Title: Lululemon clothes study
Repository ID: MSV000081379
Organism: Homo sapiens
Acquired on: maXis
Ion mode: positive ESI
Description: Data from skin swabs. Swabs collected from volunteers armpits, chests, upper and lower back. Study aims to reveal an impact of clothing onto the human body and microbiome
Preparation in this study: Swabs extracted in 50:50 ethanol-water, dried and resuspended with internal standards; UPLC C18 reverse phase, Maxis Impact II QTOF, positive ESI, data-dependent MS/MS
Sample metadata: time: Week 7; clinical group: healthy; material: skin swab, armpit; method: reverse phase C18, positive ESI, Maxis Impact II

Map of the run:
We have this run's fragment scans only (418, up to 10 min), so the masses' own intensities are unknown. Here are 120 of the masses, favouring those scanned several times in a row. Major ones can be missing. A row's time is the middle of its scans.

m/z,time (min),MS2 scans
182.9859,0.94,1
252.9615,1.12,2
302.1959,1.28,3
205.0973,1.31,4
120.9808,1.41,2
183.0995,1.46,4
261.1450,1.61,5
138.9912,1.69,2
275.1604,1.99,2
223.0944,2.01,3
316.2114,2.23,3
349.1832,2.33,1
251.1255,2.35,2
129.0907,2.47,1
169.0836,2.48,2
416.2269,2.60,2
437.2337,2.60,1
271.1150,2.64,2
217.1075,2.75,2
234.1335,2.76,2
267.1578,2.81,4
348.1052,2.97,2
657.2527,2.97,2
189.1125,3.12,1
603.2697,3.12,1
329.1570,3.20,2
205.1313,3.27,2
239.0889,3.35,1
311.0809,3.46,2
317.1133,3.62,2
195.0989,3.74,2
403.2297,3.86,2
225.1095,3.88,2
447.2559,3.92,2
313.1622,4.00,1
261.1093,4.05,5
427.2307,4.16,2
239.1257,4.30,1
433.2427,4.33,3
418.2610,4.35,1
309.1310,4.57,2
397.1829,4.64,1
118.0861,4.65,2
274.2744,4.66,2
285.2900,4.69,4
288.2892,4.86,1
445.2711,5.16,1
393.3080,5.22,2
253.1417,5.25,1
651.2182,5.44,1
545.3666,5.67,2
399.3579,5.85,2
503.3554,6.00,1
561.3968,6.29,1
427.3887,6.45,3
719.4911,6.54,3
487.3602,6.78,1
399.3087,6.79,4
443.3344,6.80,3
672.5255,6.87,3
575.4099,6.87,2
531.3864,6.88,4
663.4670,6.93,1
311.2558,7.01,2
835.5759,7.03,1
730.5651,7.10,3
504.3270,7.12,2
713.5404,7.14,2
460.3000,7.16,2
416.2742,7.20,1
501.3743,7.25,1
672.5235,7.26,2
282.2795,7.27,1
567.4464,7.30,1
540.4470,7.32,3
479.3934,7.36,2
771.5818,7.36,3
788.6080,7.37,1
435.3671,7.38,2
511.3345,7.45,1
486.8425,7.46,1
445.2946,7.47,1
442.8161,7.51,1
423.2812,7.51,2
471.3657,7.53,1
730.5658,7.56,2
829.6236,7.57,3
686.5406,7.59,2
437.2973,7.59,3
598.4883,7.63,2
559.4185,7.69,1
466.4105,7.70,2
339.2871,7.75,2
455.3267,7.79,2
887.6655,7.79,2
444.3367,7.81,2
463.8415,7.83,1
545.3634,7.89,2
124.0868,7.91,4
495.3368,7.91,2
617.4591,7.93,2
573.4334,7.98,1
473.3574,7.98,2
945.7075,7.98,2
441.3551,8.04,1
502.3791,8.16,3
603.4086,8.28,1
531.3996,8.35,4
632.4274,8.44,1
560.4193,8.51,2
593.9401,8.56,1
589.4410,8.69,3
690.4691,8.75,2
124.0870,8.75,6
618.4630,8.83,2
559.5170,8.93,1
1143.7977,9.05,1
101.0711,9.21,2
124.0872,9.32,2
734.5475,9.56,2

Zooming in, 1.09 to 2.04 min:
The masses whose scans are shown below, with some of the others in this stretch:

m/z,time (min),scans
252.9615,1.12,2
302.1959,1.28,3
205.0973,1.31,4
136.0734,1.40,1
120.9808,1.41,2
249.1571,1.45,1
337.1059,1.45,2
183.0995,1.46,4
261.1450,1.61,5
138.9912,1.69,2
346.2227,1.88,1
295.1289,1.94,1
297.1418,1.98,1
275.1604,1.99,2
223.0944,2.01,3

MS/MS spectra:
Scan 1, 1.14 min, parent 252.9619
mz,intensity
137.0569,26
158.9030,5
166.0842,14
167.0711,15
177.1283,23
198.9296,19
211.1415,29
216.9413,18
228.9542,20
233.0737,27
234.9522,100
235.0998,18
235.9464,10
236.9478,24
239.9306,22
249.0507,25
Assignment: Likely inorganic or metal-containing ion. This scan alone may not settle the call. Estimated probability 0.78.

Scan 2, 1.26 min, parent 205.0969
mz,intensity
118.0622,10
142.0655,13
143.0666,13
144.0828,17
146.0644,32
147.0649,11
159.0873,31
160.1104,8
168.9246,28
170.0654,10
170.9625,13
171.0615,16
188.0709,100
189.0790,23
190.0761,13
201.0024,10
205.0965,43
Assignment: The ion is C11H13N2O2+. This scan alone may not settle the call.

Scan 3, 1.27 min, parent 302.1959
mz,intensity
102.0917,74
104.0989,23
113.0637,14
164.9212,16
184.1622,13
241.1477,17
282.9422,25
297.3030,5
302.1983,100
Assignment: The ion is C15H28NO5+. This scan alone may not settle the call.

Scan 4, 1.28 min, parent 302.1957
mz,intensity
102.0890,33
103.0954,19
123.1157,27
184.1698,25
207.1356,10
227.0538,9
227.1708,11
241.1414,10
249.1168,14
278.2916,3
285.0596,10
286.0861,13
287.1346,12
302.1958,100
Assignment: The ion is C15H28NO5+. This scan alone may not settle the call.

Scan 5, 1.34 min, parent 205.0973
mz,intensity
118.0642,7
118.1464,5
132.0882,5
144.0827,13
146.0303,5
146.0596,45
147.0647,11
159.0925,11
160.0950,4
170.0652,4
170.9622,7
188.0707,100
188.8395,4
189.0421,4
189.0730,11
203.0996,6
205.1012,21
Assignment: [M+H]+ of C11H12N2O2, probably Tryptophan, NC(Cc1c[nH]c2ccccc12)C(=O)O. Estimated probability 0.83. Likely class: Indoles and derivatives.
Peak formulas, by exact mass: 118.0642: C8H8N+ (piece *c1c[nH]c2ccccc12) | 144.0827: C10H10N+ | 146.0596: C9H8NO+ | 159.0925: C10H11N2+ tryptophan immonium | 188.0707: C11H10NO2+
Ranked candidates for C11H12N2O2 [M+H]+: 0.83 Tryptophan, NC(Cc1c[nH]c2ccccc12)C(=O)O | 0.17 not listed

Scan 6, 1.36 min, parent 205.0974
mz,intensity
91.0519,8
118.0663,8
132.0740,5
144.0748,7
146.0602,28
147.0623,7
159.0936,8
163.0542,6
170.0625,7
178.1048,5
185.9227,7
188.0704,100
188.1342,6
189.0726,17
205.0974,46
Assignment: [M+H]+ of C11H12N2O2, probably Tryptophan, NC(Cc1c[nH]c2ccccc12)C(=O)O. Estimated probability 0.72. Likely class: Indoles and derivatives. This scan alone may not settle the call.
Peak formulas, by exact mass: 91.0519: C2H7N2O2+ | 118.0663: C8H8N+ (piece *c1c[nH]c2ccccc12) | 146.0602: C9H8NO+ | 159.0936: C10H11N2+ tryptophan immonium | 188.0704: C11H10NO2+ | 205.0974: C11H13N2O2+ (precursor)
Ranked candidates for C11H12N2O2 [M+H]+: 0.72 Tryptophan, NC(Cc1c[nH]c2ccccc12)C(=O)O | 0.28 not listed

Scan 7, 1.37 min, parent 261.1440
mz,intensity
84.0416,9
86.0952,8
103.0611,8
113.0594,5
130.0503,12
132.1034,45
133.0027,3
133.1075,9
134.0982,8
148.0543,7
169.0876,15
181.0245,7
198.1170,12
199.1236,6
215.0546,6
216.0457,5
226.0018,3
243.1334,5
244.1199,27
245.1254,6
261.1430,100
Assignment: Tentatively gamma-Glutamylleucine, CC(C)CC(NC(=O)CCC(N)C(=O)O)C(=O)O or a related isomer (C11H20N2O5, [M+H]+). Estimated probability 0.62. Likely class: Carboxylic acids and derivatives.
Peak formulas, by exact mass: 86.0952: C5H12N+ | 113.0594: C6H9O2+ | 130.0503: C5H8NO3+ | 132.1034: C6H14NO2+ | 134.0982: C9H12N+ | 169.0876: C9H13O3+ | 243.1334: C11H19N2O4+ | 244.1199: C11H18NO5+ | 261.1430: C11H21N2O5+ (precursor)

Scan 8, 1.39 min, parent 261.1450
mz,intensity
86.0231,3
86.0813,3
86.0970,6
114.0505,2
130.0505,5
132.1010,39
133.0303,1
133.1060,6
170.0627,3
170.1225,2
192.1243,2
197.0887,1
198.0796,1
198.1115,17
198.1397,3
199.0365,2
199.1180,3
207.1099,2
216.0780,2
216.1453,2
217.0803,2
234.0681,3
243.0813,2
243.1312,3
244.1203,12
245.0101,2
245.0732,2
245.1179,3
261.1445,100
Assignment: Tentatively gamma-Glutamylleucine, CC(C)CC(NC(=O)CCC(N)C(=O)O)C(=O)O or a related isomer (C11H20N2O5, [M+H]+). Estimated probability 0.63.
Peak formulas, by exact mass: 86.0231: C3H4NO2+ | 86.0970: C5H12N+ | 130.0505: C5H8NO3+ | 132.1010: C6H14NO2+ | 192.1243: C8H18NO4+ | 198.1115: C10H16NO3+ | 217.0803: C8H13N2O5+ | 243.1312: C11H19N2O4+ | 244.1203: C11H18NO5+ | 261.1445: C11H21N2O5+ (precursor)

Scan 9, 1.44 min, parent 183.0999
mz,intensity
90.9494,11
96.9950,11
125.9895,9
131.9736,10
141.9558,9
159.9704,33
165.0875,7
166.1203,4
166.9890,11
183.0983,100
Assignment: Tentative composition C8H16NaO3+. This scan alone may not settle the call.

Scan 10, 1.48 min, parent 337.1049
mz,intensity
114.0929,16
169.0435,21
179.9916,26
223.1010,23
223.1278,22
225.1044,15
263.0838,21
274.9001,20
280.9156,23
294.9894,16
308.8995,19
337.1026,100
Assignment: Tentative composition C18H18NaO5+. This ion alone may not settle the call. Much of the strong signal is not assigned to this ion.

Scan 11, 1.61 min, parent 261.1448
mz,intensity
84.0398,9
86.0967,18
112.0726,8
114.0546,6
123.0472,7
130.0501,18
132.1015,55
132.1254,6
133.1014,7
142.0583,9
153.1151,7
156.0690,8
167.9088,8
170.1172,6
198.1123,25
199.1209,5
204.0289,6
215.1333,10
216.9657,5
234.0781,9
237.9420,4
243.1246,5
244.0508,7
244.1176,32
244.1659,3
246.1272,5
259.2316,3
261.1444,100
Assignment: Tentatively gamma-Glutamylleucine, CC(C)CC(NC(=O)CCC(N)C(=O)O)C(=O)O or a related isomer (C11H20N2O5, [M+H]+). Estimated probability 0.58. Likely class: Carboxylic acids and derivatives.
Peak formulas, by exact mass: 86.0967: C5H12N+ | 114.0546: C5H8NO2+ | 130.0501: C5H8NO3+ | 132.1015: C6H14NO2+ | 133.1014: C10H13+ | 170.1172: C9H16NO2+ | 198.1123: C10H16NO3+ | 244.1176: C11H18NO5+ | 261.1444: C11H21N2O5+ (precursor)

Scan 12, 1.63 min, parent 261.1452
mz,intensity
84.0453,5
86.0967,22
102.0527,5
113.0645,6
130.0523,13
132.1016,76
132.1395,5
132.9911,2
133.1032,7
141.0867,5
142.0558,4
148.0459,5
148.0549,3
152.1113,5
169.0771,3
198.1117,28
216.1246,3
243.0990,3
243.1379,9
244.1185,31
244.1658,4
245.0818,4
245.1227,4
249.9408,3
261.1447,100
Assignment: Tentatively gamma-Glutamylleucine, CC(C)CC(NC(=O)CCC(N)C(=O)O)C(=O)O or a related isomer (C11H20N2O5, [M+H]+). Estimated probability 0.63. Likely class: Carboxylic acids and derivatives.
Peak formulas, by exact mass: 84.0453: C4H6NO+ | 86.0967: C5H12N+ | 132.1016: C6H14NO2+ | 132.1395: C7H18NO+ | 198.1117: C10H16NO3+ | 244.1185: C11H18NO5+ | 261.1447: C11H21N2O5+ (precursor)

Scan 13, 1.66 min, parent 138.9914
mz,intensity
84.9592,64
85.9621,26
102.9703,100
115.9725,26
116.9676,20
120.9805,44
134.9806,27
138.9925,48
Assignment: Likely inorganic or metal-containing ion. Estimated probability 0.80.

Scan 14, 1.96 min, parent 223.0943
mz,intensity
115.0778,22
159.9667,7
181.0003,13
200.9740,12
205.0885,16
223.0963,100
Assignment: Tentative composition C10H16NaO4+. This scan alone may not settle the call.

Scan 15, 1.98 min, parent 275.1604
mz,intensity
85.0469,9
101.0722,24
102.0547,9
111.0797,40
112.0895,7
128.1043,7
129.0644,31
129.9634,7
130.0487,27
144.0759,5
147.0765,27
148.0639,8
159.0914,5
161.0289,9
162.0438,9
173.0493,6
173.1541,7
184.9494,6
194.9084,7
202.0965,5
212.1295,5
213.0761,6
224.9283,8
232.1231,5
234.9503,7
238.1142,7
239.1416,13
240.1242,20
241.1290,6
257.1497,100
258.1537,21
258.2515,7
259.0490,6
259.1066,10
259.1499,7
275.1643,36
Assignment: Tentatively N(2)-(3-hydroxy-3-methylhexanoyl)-glutamine, CCCC(C)(O)CC(=O)NC(CCC(N)=O)C(=O)O (C12H22N2O5, [M+H]+). Estimated probability 0.56. Likely class: Carboxylic acids and derivatives.
Peak formulas, by exact mass: 101.0722: C4H9N2O+ | 102.0547: C4H8NO2+ | 111.0797: C7H11O+ | 129.0644: C5H9N2O2+ | 130.0487: C5H8NO3+ | 147.0765: C5H11N2O3+ | 159.0914: C10H11N2+ | 173.1541: C10H21O2+ | 212.1295: C11H18NO3+ | 239.1416: C12H19N2O3+ | 240.1242: C12H18NO4+ | 257.1497: C12H21N2O4+
Ranked candidates for C12H22N2O5 [M+H]+: 0.56 N(2)-(3-hydroxy-3-methylhexanoyl)-glutamine, CCCC(C)(O)CC(=O)NC(CCC(N)=O)C(=O)O | 0.44 not listed

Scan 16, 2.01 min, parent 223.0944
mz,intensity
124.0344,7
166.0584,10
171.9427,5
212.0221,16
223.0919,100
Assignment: Tentative composition C10H16NaO4+. This scan alone may not settle the call.

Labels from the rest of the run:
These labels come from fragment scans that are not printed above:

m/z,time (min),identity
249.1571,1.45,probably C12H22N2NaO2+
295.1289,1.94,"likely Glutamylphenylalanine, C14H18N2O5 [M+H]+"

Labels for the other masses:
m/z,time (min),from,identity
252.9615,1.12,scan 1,probably an inorganic or metal-containing ion
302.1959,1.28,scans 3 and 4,probably C15H28NO5+
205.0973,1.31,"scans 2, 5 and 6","likely Tryptophan, C11H12N2O2 [M+H]+"
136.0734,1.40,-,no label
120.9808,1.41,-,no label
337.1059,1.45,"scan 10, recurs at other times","tentatively C18H18NaO5+ (the spectrum may be mixed) (perhaps background, or a peak's tail)"
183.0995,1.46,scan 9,tentatively C8H16NaO3+
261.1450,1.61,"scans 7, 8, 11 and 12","tentatively gamma-Glutamylleucine or an isomer, C11H20N2O5 [M+H]+"
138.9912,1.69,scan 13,probably an inorganic or metal-containing ion
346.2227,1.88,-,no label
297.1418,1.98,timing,probably [M+Na]+ of the molecule that gives 275.1604 (tentatively N(2)-(3-hydroxy-3-methylhexanoyl)-glutamine)
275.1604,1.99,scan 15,"tentatively N(2)-(3-hydroxy-3-methylhexanoyl)-glutamine, C12H22N2O5 [M+H]+"
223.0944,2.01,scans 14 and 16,tentatively C10H16NaO4+

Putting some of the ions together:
- At 1.99 min, 2 masses probably come from one molecule, tentatively N(2)-(3-hydroxy-3-methylhexanoyl)-glutamine (C12H22N2O5): 275.1604 [M+H]+ and 297.1418 [M+Na]+.